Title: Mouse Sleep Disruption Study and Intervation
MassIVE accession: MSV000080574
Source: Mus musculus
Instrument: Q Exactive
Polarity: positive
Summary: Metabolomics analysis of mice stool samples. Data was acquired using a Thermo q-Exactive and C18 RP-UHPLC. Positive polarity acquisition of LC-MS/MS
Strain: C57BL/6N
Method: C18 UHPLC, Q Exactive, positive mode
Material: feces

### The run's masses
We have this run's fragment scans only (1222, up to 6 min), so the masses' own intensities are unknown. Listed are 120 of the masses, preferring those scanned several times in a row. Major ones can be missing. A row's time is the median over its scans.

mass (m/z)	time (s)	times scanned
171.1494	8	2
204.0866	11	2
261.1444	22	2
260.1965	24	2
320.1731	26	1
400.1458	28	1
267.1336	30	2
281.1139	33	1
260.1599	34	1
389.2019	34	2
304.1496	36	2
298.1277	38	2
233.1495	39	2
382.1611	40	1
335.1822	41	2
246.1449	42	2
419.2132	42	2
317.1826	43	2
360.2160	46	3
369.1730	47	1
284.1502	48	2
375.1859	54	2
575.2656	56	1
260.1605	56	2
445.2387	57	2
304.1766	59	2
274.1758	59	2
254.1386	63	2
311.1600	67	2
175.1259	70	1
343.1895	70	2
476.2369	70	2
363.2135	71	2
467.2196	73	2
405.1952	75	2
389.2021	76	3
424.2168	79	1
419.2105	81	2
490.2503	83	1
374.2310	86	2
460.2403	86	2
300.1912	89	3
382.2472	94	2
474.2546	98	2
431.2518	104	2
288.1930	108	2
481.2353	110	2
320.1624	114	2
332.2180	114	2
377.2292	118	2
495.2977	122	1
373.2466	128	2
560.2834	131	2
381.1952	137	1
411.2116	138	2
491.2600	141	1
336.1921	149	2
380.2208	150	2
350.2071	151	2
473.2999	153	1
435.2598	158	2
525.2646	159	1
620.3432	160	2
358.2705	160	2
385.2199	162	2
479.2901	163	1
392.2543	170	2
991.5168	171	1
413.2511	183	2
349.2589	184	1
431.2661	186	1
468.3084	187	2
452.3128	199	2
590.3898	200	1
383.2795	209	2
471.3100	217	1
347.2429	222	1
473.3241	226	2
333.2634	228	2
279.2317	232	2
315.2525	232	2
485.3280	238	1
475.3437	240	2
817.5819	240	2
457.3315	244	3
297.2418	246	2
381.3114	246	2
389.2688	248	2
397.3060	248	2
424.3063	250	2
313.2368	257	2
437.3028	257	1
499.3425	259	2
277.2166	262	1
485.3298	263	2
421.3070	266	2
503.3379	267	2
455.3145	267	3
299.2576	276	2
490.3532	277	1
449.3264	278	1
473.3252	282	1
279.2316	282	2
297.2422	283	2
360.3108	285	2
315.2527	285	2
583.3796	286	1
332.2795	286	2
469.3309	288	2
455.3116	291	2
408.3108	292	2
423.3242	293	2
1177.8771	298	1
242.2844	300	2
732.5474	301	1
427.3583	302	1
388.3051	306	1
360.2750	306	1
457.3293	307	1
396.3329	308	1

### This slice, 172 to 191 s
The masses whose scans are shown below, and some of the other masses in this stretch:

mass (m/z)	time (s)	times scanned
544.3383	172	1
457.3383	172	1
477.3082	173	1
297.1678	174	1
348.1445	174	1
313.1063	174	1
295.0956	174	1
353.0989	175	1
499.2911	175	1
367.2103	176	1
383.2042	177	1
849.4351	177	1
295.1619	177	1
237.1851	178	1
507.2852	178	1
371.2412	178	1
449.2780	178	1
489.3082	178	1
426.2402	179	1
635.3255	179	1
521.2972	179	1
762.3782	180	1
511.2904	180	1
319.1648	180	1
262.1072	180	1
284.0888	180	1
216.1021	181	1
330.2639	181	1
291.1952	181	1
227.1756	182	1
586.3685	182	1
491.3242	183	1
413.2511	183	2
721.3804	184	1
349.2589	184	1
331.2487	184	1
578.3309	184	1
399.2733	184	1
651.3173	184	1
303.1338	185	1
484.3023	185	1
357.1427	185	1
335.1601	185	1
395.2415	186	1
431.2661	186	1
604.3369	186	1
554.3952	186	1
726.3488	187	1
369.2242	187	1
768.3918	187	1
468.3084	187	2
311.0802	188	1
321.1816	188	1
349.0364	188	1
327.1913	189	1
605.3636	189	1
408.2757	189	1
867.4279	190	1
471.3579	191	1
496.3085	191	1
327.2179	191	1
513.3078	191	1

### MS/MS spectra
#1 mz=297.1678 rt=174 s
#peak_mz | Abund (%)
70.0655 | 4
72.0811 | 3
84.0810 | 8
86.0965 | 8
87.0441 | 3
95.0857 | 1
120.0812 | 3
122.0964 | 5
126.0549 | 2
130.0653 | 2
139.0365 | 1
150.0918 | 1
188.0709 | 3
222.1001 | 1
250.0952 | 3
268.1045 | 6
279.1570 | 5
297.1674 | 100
Losses from the precursor: H2O to 279.1570. Small ions: 150.0918 C9H12NO+, 130.0653 C9H8N+, 122.0964 C8H12N+, 95.0857 C7H11+, 87.0441 C4H7O2+, 86.0965 C5H12N+, 84.0810 C5H10N+, 72.0811 C4H10N+, 70.0655 C4H8N+. Often a marker: 130.0653 (indole methylene), 86.0965 (leucine or isoleucine immonium), 84.0810 (lysine or pipecolate immonium); isomers are possible. No confident formula. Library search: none.

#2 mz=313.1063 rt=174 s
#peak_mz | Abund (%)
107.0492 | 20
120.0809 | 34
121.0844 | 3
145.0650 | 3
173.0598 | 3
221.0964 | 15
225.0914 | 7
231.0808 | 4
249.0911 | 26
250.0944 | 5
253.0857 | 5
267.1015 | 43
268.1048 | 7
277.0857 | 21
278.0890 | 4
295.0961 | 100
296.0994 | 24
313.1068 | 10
Losses from the precursor: H2O to 295.0961, 2 H2O to 277.0857, CH2O2 to 267.1015, CH2O2 + H2O to 249.0911. Tentative formulas, best first: C10H21N2O7S+ 0.21. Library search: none.

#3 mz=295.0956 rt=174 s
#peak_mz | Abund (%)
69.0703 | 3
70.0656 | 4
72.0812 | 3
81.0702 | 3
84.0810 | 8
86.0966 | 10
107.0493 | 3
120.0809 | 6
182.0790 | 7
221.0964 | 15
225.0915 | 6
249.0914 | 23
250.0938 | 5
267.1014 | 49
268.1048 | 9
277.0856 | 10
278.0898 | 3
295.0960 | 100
Losses from the precursor: H2O to 277.0856, CO to 267.1014, CH2O2 to 249.0914, C2H2O3 to 221.0964. Small ions: 86.0966 C5H12N+, 84.0810 C5H10N+, 81.0702 C6H9+, 72.0812 C4H10N+, 70.0656 C4H8N+, 69.0703 C5H9+. Often a marker: 86.0966 (leucine or isoleucine immonium), 84.0810 (lysine or pipecolate immonium); isomers are possible. Tentative formulas, best first: C13H16ClN4O2+ 0.43; C10H19N2O6S+ 0.30. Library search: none.

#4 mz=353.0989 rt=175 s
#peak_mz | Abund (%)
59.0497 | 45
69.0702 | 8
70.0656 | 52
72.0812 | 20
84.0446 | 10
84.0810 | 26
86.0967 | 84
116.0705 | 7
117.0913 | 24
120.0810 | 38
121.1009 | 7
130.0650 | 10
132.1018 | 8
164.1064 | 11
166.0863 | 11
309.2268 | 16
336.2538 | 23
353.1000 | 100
Small ions: 130.0650 C9H8N+, 121.1009 C9H13+, 117.0913 C6H13O2+, 116.0705 C5H10NO2+, 86.0967 C5H12N+, 84.0810 C5H10N+, 84.0446 C4H6NO+, 72.0812 C4H10N+, 70.0656 C4H8N+, 69.0702 C5H9+, 59.0497 C3H7O+. Often a marker: 86.0967 (leucine or isoleucine immonium), 84.0810 (lysine or pipecolate immonium), 70.0656 (proline immonium); isomers are possible. Tentative formulas, best first: C16H21N2O3S2+ 0.21; C15H17N2O8+ 0.08. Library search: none.

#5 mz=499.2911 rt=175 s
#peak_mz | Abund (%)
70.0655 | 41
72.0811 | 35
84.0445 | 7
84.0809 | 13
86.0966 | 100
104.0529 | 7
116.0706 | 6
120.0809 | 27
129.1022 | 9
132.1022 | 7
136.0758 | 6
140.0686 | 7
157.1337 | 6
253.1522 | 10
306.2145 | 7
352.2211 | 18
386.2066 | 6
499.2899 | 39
Small ions: 132.1022 C6H14NO2+, 116.0706 C5H10NO2+, 86.0966 C5H12N+, 84.0809 C5H10N+, 84.0445 C4H6NO+, 72.0811 C4H10N+, 70.0655 C4H8N+. Often a marker: 86.0966 (leucine or isoleucine immonium), 70.0655 (proline immonium); isomers are possible. No confident formula. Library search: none.

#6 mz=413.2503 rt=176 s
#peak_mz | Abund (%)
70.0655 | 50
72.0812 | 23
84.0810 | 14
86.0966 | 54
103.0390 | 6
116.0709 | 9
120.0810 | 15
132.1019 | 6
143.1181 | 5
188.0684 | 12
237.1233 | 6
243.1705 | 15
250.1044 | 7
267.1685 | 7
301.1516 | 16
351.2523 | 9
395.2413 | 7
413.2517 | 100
Losses from the precursor: H2O to 395.2413. Small ions: 143.1181 C7H15N2O+, 116.0709 C5H10NO2+, 103.0390 C4H7O3+, 86.0966 C5H12N+, 84.0810 C5H10N+, 72.0812 C4H10N+, 70.0655 C4H8N+. Often a marker: 86.0966 (leucine or isoleucine immonium), 84.0810 (lysine or pipecolate immonium), 70.0655 (proline immonium); isomers are possible. Tentative formulas, best first: C18H33N6O5+ 0.21. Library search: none.

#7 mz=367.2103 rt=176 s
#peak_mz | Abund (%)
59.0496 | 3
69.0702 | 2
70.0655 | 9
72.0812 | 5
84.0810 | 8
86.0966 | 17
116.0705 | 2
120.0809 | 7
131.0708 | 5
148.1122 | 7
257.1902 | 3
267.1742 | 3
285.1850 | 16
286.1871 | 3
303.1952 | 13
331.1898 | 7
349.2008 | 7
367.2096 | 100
Losses from the precursor: H2O to 349.2008, 2 H2O to 331.1898, CH2O2 + H2O to 303.1952. Small ions: 148.1122 C10H14N+, 131.0708 C6H11O3+, 116.0705 C5H10NO2+, 86.0966 C5H12N+, 84.0810 C5H10N+, 72.0812 C4H10N+, 70.0655 C4H8N+, 69.0702 C5H9+, 59.0496 C3H7O+. Often a marker: 86.0966 (leucine or isoleucine immonium), 84.0810 (lysine or pipecolate immonium), 70.0655 (proline immonium); isomers are possible. No confident formula. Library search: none.

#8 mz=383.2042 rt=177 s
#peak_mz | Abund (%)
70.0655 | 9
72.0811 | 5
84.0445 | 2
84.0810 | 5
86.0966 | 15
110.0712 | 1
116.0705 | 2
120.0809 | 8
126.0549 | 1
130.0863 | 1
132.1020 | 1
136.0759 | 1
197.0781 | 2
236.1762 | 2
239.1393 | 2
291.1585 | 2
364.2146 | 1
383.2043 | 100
Small ions: 136.0759 C8H10NO+, 116.0705 C5H10NO2+, 110.0712 C5H8N3+, 86.0966 C5H12N+, 84.0810 C5H10N+, 84.0445 C4H6NO+, 72.0811 C4H10N+, 70.0655 C4H8N+. Often a marker: 86.0966 (leucine or isoleucine immonium), 84.0810 (lysine or pipecolate immonium), 70.0655 (proline immonium); isomers are possible. Tentative formulas, best first: C16H27N6O5+ 0.17. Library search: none.

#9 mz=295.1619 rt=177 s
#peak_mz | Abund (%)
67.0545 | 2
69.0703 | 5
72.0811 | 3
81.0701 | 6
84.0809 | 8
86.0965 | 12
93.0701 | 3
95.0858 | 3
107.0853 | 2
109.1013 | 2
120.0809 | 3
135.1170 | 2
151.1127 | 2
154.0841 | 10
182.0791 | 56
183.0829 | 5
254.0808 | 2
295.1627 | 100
Ion C13H24N2NaO4+, likely [M+Na]+ of C13H24N2O4; structure open. Likely class: Carboxylic acids and derivatives.
Annotated peaks:
  295.1627 = precursor
  182.0791 = C7H13NNaO3+
  154.0841 = C6H13NNaO2+
  95.0858 = C7H11+
  93.0701 = C7H9+
  86.0965 = C5H12N+
  84.0809 = C5H10N+
  81.0701 = C6H9+
  72.0811 = C4H10N+
  69.0703 = C5H9+

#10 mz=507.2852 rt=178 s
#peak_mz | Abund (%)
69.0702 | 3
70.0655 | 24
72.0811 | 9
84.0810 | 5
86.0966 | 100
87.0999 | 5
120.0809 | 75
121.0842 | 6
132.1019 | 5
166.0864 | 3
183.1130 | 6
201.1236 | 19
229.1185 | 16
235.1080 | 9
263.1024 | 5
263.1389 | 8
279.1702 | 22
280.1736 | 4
Ion C25H39N4O7+, likely [M+H]+ of C25H38N4O7; structure open.
Annotated peaks:
  279.1702 = C15H23N2O3+
  263.1389 = C14H19N2O3+
  263.1024 = C13H15N2O4+
  235.1080 = C12H15N2O3+
  229.1185 = C10H17N2O4+
  201.1236 = C9H17N2O3+
  183.1130 = C9H15N2O2+
  132.1019 = C6H14NO2+
  86.0966 = C5H12N+
  84.0810 = C5H10N+
  72.0811 = C4H10N+
  70.0655 = C4H8N+

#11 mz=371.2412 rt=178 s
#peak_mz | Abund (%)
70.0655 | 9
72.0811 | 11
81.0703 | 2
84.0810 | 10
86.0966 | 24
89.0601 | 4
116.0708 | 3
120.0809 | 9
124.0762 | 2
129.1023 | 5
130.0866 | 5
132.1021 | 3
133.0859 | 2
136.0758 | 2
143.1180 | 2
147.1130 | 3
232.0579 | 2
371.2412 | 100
Small ions: 147.1130 C6H15N2O2+, 132.1021 C6H14NO2+, 124.0762 C7H10NO+, 116.0708 C5H10NO2+, 89.0601 C4H9O2+, 86.0966 C5H12N+, 84.0810 C5H10N+, 81.0703 C6H9+, 72.0811 C4H10N+, 70.0655 C4H8N+. Often a marker: 89.0601 (polyethylene glycol unit), 86.0966 (leucine or isoleucine immonium), 84.0810 (lysine or pipecolate immonium); isomers are possible. No confident formula. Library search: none.

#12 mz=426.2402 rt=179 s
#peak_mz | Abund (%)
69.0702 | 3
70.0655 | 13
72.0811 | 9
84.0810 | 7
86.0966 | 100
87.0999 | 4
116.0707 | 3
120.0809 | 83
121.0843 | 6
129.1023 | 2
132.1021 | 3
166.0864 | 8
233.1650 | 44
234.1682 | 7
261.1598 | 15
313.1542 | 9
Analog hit: H-Leu-Phe-OH | CC(C)CC(N)C(=O)NC(Cc1ccccc1)C(=O)O | [M+H]+ | delta +147.0684 | +C9H9NO. So [M+H]+ of C24H31N3O4. Probably a phenylalanine residue added; the site is not known. Treat the relationship as a lead only.
Annotated peaks:
  313.1542 = C18H21N2O3+
  233.1650 = C14H21N2O+
  166.0864 = C9H12NO2+
  132.1021 = C6H14NO2+
  116.0707 = C5H10NO2+
  86.0966 = C5H12N+
  84.0810 = C5H10N+
  72.0811 = C4H10N+
  70.0655 = C4H8N+
  69.0702 = C5H9+

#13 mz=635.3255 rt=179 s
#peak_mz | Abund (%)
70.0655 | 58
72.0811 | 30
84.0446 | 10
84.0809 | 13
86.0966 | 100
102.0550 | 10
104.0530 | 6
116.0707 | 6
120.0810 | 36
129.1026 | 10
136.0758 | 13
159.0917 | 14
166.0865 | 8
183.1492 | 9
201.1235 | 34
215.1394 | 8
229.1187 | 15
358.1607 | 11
Small ions: 159.0917 C10H11N2+, 116.0707 C5H10NO2+, 102.0550 C4H8NO2+, 86.0966 C5H12N+, 84.0809 C5H10N+, 84.0446 C4H6NO+, 72.0811 C4H10N+, 70.0655 C4H8N+. Often a marker: 86.0966 (leucine or isoleucine immonium), 70.0655 (proline immonium); isomers are possible. No confident formula. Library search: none.

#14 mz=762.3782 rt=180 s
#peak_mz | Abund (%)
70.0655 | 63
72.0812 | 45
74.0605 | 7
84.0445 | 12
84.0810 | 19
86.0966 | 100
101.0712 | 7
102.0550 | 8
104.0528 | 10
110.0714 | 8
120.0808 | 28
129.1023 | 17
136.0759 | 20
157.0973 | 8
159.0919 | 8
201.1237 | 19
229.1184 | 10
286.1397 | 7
Small ions: 159.0919 C10H11N2+, 102.0550 C4H8NO2+, 101.0712 C4H9N2O+, 86.0966 C5H12N+, 84.0810 C5H10N+, 84.0445 C4H6NO+, 74.0605 C3H8NO+, 72.0812 C4H10N+, 70.0655 C4H8N+. Often a marker: 86.0966 (leucine or isoleucine immonium), 84.0810 (lysine or pipecolate immonium), 70.0655 (proline immonium); isomers are possible. No confident formula. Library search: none.

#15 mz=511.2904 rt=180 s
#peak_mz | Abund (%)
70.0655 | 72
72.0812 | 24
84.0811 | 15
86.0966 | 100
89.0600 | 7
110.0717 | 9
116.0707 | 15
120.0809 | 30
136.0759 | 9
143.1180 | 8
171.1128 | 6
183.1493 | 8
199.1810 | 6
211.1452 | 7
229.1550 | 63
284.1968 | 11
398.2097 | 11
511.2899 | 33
Ion C26H40N4NaO5+, likely [M+Na]+ of C26H40N4O5; structure open. This ion alone may not settle the call.
Annotated peaks:
  511.2899 = precursor
  284.1968 = C14H26N3O3+
  229.1550 = C11H21N2O3+
  199.1810 = C11H23N2O+
  183.1493 = C10H19N2O+
  171.1128 = C8H15N2O2+
  143.1180 = C7H15N2O+
  136.0759 = C8H10NO+
  116.0707 = C5H10NO2+
  110.0717 = C5H8N3+
  86.0966 = C5H12N+
  84.0811 = C5H10N+
  72.0812 = C4H10N+
  70.0655 = C4H8N+

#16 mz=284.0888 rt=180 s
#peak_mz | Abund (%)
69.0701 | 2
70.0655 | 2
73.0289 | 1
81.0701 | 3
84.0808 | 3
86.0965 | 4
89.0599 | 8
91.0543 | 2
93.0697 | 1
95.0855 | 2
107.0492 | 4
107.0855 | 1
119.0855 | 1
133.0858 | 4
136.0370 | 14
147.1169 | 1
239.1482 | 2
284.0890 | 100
Tentative composition C14H15NNaO4+.
Chance of each structure for C14H15NO4 [M+Na]+:
  O=C(CCc1ccc(O)cc1)N1CCC2OC2C1=O (in silico), p=0.12
  something else, p=0.88
Annotated peaks:
  284.0890 = precursor
  147.1169 = C11H15+
  136.0370 = C5H7NNaO2+
  119.0855 = C9H11+
  107.0855 = C8H11+
  107.0492 = C7H7O+
  95.0855 = C7H11+
  93.0697 = C7H9+
  91.0543 = C7H7+
  84.0808 = C5H10N+
  81.0701 = C6H9+
  73.0289 = C3H5O2+
  70.0655 = C4H8N+
  69.0701 = C5H9+

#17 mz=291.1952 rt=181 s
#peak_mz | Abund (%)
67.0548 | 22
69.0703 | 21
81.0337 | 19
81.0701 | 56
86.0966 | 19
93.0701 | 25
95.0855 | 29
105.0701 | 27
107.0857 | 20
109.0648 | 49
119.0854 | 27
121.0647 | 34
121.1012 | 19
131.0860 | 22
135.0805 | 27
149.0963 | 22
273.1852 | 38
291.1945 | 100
Losses from the precursor: H2O to 273.1852. Small ions: 149.0963 C10H13O+, 131.0860 C10H11+, 121.1012 C9H13+, 119.0854 C9H11+, 107.0857 C8H11+, 105.0701 C8H9+, 95.0855 C7H11+, 93.0701 C7H9+, 86.0966 C5H12N+, 81.0701 C6H9+, 81.0337 C5H5O+, 69.0703 C5H9+, 67.0548 C5H7+. Often a marker: 86.0966 (leucine or isoleucine immonium); isomers are possible. No confident formula. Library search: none.

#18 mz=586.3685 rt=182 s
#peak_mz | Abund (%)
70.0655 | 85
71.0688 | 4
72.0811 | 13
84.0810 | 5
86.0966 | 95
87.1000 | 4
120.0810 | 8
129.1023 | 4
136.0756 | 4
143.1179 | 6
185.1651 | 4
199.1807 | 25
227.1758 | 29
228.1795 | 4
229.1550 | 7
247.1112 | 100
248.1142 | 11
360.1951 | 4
Small ions: 86.0966 C5H12N+, 72.0811 C4H10N+, 70.0655 C4H8N+. Often a marker: 86.0966 (leucine or isoleucine immonium), 70.0655 (proline immonium); isomers are possible. Tentative formulas, best first: C29H52N3O9+ 0.13. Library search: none.

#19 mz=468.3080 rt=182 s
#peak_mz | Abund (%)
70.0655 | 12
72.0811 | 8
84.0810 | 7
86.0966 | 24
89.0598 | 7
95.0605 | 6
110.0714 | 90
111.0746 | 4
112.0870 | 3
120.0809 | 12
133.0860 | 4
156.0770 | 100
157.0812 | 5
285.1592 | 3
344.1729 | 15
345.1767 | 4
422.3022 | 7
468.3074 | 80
Ion C24H42N3O6+, likely [M+H]+ of C24H41N3O6; structure open. A better scan would help confirm this.
Annotated peaks:
  468.3074 = precursor
  422.3022 = C23H40N3O4+ (loss of CH2O2)
  156.0770 = C6H10N3O2+
  110.0714 = C5H8N3+
  95.0605 = C5H7N2+
  86.0966 = C5H12N+
  84.0810 = C5H10N+
  72.0811 = C4H10N+
  70.0655 = C4H8N+

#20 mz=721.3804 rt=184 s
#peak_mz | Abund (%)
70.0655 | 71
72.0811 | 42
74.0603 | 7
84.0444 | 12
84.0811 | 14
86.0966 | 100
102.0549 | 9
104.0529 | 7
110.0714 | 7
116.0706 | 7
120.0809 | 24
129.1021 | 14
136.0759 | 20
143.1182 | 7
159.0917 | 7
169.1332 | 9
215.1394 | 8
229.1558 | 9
Small ions: 159.0917 C10H11N2+, 143.1182 C7H15N2O+, 116.0706 C5H10NO2+, 102.0549 C4H8NO2+, 86.0966 C5H12N+, 84.0811 C5H10N+, 84.0444 C4H6NO+, 74.0603 C3H8NO+, 72.0811 C4H10N+, 70.0655 C4H8N+. Often a marker: 86.0966 (leucine or isoleucine immonium), 70.0655 (proline immonium); isomers are possible. No confident formula. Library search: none.

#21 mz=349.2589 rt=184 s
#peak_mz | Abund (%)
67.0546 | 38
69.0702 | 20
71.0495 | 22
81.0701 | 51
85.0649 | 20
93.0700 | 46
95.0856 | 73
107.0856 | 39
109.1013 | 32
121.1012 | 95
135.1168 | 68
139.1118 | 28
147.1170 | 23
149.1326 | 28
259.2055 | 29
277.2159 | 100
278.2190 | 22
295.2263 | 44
Losses from the precursor: 3 H2O to 295.2263. Small ions: 149.1326 C11H17+, 147.1170 C11H15+, 135.1168 C10H15+, 121.1012 C9H13+, 109.1013 C8H13+, 107.0856 C8H11+, 95.0856 C7H11+, 93.0700 C7H9+, 81.0701 C6H9+, 71.0495 C4H7O+, 69.0702 C5H9+, 67.0546 C5H7+. No confident formula. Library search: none.

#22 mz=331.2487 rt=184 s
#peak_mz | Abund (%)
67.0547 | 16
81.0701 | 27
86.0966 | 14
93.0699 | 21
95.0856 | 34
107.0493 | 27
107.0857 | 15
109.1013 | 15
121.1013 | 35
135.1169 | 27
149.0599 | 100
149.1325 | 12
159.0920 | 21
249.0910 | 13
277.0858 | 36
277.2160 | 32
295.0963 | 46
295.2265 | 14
Losses from the precursor: 3 H2O to 277.2160. Small ions: 159.0920 C10H11N2+, 121.1013 C9H13+, 109.1013 C8H13+, 107.0857 C8H11+, 95.0856 C7H11+, 93.0699 C7H9+, 86.0966 C5H12N+, 81.0701 C6H9+, 67.0547 C5H7+. Often a marker: 159.0920 (tryptophan immonium); isomers are possible. No confident formula. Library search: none.

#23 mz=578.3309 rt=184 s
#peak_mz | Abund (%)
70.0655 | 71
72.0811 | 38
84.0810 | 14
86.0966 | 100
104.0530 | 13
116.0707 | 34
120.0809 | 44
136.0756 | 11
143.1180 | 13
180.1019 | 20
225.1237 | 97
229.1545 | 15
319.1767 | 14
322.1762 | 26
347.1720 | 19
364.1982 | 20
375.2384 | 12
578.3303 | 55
Small ions: 116.0707 C5H10NO2+, 86.0966 C5H12N+, 84.0810 C5H10N+, 72.0811 C4H10N+, 70.0655 C4H8N+. Often a marker: 86.0966 (leucine or isoleucine immonium), 70.0655 (proline immonium); isomers are possible. No confident formula. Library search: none.

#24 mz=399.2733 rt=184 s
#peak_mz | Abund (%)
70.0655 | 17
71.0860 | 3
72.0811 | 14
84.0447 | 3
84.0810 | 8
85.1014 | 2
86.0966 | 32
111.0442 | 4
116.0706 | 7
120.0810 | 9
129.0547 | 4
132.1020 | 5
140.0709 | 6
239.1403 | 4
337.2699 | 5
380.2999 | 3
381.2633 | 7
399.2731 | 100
Losses from the precursor: H2O to 381.2633. Small ions: 140.0709 C7H10NO2+, 116.0706 C5H10NO2+, 86.0966 C5H12N+, 85.1014 C6H13+, 84.0810 C5H10N+, 84.0447 C4H6NO+, 72.0811 C4H10N+, 71.0860 C5H11+, 70.0655 C4H8N+. Often a marker: 86.0966 (leucine or isoleucine immonium), 84.0810 (lysine or pipecolate immonium), 70.0655 (proline immonium); isomers are possible. No confident formula. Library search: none.

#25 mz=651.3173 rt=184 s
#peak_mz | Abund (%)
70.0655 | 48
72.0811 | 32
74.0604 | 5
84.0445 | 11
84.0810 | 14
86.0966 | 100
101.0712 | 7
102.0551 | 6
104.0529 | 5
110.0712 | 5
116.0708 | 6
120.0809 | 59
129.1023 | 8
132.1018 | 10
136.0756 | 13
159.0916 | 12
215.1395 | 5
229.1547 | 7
Small ions: 159.0916 C10H11N2+, 116.0708 C5H10NO2+, 110.0712 C5H8N3+, 102.0551 C4H8NO2+, 101.0712 C4H9N2O+, 86.0966 C5H12N+, 84.0810 C5H10N+, 84.0445 C4H6NO+, 74.0604 C3H8NO+, 72.0811 C4H10N+, 70.0655 C4H8N+. Often a marker: 86.0966 (leucine or isoleucine immonium), 70.0655 (proline immonium); isomers are possible. Tentative formulas, best first: C25H51N2O17+ 0.19. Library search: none.

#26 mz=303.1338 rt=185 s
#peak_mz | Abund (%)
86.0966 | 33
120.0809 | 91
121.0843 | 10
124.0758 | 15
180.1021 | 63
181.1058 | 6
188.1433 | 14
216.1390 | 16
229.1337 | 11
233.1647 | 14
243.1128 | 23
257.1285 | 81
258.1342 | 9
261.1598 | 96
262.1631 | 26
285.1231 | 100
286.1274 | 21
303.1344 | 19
Ion C16H19N2O4+, likely [M+H]+ of C16H18N2O4; structure open. A better scan would help confirm this.
Annotated peaks:
  303.1344 = precursor
  285.1231 = C16H17N2O3+ (loss of H2O)
  257.1285 = C15H17N2O2+ (loss of CH2O2)
  243.1128 = C14H15N2O2+ (loss of C2H4O2)
  229.1337 = C14H17N2O+ (loss of C2H2O3)
  216.1390 = C14H18NO+ (loss of C2HNO3)
  188.1433 = C13H18N+
  180.1021 = C10H14NO2+
  124.0758 = C7H10NO+
  86.0966 = C5H12N+

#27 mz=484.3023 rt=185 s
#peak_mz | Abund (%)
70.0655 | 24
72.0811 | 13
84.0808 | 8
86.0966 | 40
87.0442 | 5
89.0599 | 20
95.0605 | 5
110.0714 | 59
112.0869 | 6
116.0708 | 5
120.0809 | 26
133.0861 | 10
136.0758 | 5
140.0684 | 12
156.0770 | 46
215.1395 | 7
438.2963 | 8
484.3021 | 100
Ion C24H42N3O7+, likely [M+H]+ of C24H41N3O7; structure open. Likely class: Carboxylic acids and derivatives. A better scan would help confirm this.
Annotated peaks:
  484.3021 = precursor
  438.2963 = C23H40N3O5+ (loss of CH2O2)
  215.1395 = C10H19N2O3+
  156.0770 = C6H10N3O2+
  136.0758 = C8H10NO+
  116.0708 = C5H10NO2+
  112.0869 = C5H10N3+
  110.0714 = C5H8N3+
  95.0605 = C5H7N2+
  87.0442 = C4H7O2+
  86.0966 = C5H12N+
  84.0808 = C5H10N+
  72.0811 = C4H10N+
  70.0655 = C4H8N+

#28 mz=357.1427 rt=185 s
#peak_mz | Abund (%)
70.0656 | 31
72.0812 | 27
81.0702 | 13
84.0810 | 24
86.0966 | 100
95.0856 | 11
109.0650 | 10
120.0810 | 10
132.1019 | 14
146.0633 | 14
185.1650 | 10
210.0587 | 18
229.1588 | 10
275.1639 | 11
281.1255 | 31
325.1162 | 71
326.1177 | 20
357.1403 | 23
Losses from the precursor: CH4O to 325.1162. Small ions: 95.0856 C7H11+, 86.0966 C5H12N+, 84.0810 C5H10N+, 81.0702 C6H9+, 72.0812 C4H10N+, 70.0656 C4H8N+. Often a marker: 86.0966 (leucine or isoleucine immonium), 84.0810 (lysine or pipecolate immonium), 70.0656 (proline immonium); isomers are possible. No confident formula. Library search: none.

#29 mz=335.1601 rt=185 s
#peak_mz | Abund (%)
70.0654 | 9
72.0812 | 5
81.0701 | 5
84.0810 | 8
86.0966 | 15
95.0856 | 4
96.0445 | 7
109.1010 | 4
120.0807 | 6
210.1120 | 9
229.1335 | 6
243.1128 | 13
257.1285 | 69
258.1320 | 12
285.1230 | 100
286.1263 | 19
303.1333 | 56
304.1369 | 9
Tentative composition C17H23N2O5+.
Annotated peaks:
  303.1333 = C16H19N2O4+ (loss of CH4O)
  285.1230 = C16H17N2O3+
  257.1285 = C15H17N2O2+ (loss of C2H6O3)
  243.1128 = C14H15N2O2+ (loss of C3H8O3)
  229.1335 = C14H17N2O+
  210.1120 = C11H16NO3+
  96.0445 = C5H6NO+
  95.0856 = C7H11+
  86.0966 = C5H12N+
  84.0810 = C5H10N+
  81.0701 = C6H9+
  72.0812 = C4H10N+
  70.0654 = C4H8N+

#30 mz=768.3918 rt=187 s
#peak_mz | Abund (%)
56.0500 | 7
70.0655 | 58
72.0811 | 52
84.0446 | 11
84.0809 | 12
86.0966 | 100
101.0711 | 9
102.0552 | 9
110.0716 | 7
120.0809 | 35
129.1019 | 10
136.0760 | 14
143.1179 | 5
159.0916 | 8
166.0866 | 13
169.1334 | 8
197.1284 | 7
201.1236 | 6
Small ions: 159.0916 C10H11N2+, 136.0760 C8H10NO+, 102.0552 C4H8NO2+, 101.0711 C4H9N2O+, 86.0966 C5H12N+, 84.0809 C5H10N+, 84.0446 C4H6NO+, 72.0811 C4H10N+, 70.0655 C4H8N+, 56.0500 C3H6N+. Often a marker: 86.0966 (leucine or isoleucine immonium), 70.0655 (proline immonium); isomers are possible. No confident formula. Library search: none.

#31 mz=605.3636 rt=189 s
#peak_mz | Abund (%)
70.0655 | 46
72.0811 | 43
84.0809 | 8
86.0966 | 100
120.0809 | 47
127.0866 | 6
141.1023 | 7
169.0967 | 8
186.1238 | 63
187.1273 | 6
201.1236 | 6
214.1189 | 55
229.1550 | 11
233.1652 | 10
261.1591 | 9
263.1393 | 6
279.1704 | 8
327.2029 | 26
Ion C30H49N6O7+, likely [M+H]+ of C30H48N6O7; structure open.
Annotated peaks:
  327.2029 = C15H27N4O4+
  279.1704 = C15H23N2O3+
  263.1393 = C14H19N2O3+
  261.1591 = C15H21N2O2+
  233.1652 = C14H21N2O+
  229.1550 = C11H21N2O3+
  214.1189 = C9H16N3O3+
  201.1236 = C9H17N2O3+
  186.1238 = C8H16N3O2+
  169.0967 = C8H13N2O2+
  141.1023 = C7H13N2O+
  127.0866 = C6H11N2O+
  86.0966 = C5H12N+
  84.0809 = C5H10N+
  72.0811 = C4H10N+
  70.0655 = C4H8N+

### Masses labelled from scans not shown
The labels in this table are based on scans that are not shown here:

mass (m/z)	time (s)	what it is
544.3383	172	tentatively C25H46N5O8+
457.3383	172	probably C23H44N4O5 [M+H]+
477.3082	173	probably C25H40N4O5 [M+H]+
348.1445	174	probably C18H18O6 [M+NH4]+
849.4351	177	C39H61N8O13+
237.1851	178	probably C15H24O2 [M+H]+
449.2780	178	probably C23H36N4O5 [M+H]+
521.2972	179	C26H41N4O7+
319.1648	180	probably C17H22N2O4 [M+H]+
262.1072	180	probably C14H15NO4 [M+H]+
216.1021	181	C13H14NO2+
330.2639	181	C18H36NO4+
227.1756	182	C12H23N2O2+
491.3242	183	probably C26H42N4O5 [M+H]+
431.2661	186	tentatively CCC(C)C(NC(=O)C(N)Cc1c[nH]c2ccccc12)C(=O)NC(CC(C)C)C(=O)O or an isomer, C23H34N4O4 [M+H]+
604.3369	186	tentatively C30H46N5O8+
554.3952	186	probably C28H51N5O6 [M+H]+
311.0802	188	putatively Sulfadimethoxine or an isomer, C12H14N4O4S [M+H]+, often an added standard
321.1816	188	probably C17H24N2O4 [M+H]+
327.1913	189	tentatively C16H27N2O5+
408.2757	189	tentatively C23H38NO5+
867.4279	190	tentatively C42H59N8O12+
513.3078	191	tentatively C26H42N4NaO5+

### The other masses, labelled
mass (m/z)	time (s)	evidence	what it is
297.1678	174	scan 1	unassigned
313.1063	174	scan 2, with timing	probably [M+H-H2O]+ of the molecule that gives 348.1445 (C18H18O6)
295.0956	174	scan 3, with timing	probably [M+H-2H2O]+ of the molecule that gives 348.1445 (C18H18O6)
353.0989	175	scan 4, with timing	probably [M+Na]+ of the molecule that gives 348.1445 (C18H18O6)
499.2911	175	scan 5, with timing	probably [M+Na]+ of the molecule that gives 477.3082 (C25H40N4O5)
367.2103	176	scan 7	unassigned
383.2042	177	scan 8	unassigned
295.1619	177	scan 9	probably C13H24N2O4 [M+Na]+
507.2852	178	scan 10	probably C25H38N4O7 [M+H]+
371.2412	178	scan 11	unassigned
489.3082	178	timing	probably [M+H]+ of the molecule that gives 511.2904 (C26H40N4O5)
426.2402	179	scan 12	probably C24H31N3O4 [M+H]+
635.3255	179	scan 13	unassigned
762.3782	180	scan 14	unassigned
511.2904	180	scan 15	probably C26H40N4O5 [M+Na]+
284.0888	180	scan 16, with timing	probably [M+Na]+ of the molecule that gives 262.1072 (C14H15NO4)
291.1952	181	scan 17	unassigned
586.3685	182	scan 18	unassigned
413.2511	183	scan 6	unassigned
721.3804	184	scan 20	unassigned
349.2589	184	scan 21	unassigned
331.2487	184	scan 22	unassigned
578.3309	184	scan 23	unassigned
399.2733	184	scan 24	unassigned
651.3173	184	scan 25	unassigned
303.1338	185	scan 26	probably C16H18N2O4 [M+H]+
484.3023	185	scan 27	probably C24H41N3O7 [M+H]+
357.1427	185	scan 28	unassigned
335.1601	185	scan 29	tentatively C17H23N2O5+
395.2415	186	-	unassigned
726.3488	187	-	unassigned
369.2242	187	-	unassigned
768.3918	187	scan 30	unassigned
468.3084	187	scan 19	probably C24H41N3O6 [M+H]+
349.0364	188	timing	probably [M+K]+ of the molecule that gives 311.0802 (putatively Sulfadimethoxine or an isomer), often an added standard
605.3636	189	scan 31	probably C30H48N6O7 [M+H]+
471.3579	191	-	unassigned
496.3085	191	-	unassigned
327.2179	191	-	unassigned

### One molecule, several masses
- At 173 s, 2 masses probably come from one molecule, C25H40N4O5: 477.3082 [M+H]+ and 499.2911 [M+Na]+.
- At 174 s, 4 masses probably come from one molecule, C18H18O6: 348.1445 [M+NH4]+, 353.0989 [M+Na]+, 313.1063 [M+H-H2O]+ and 295.0956 [M+H-2H2O]+.
- At 180 s, 2 masses probably come from one molecule, C26H40N4O5: 511.2904 [M+Na]+ and 489.3082 [M+H]+.
- At 180 s, 2 masses probably come from one molecule, C14H15NO4: 262.1072 [M+H]+ and 284.0888 [M+Na]+.
- At 188 s, 2 masses probably come from one molecule, putatively Sulfadimethoxine or an isomer (C12H14N4O4S), often an added standard: 311.0802 [M+H]+ and 349.0364 [M+K]+.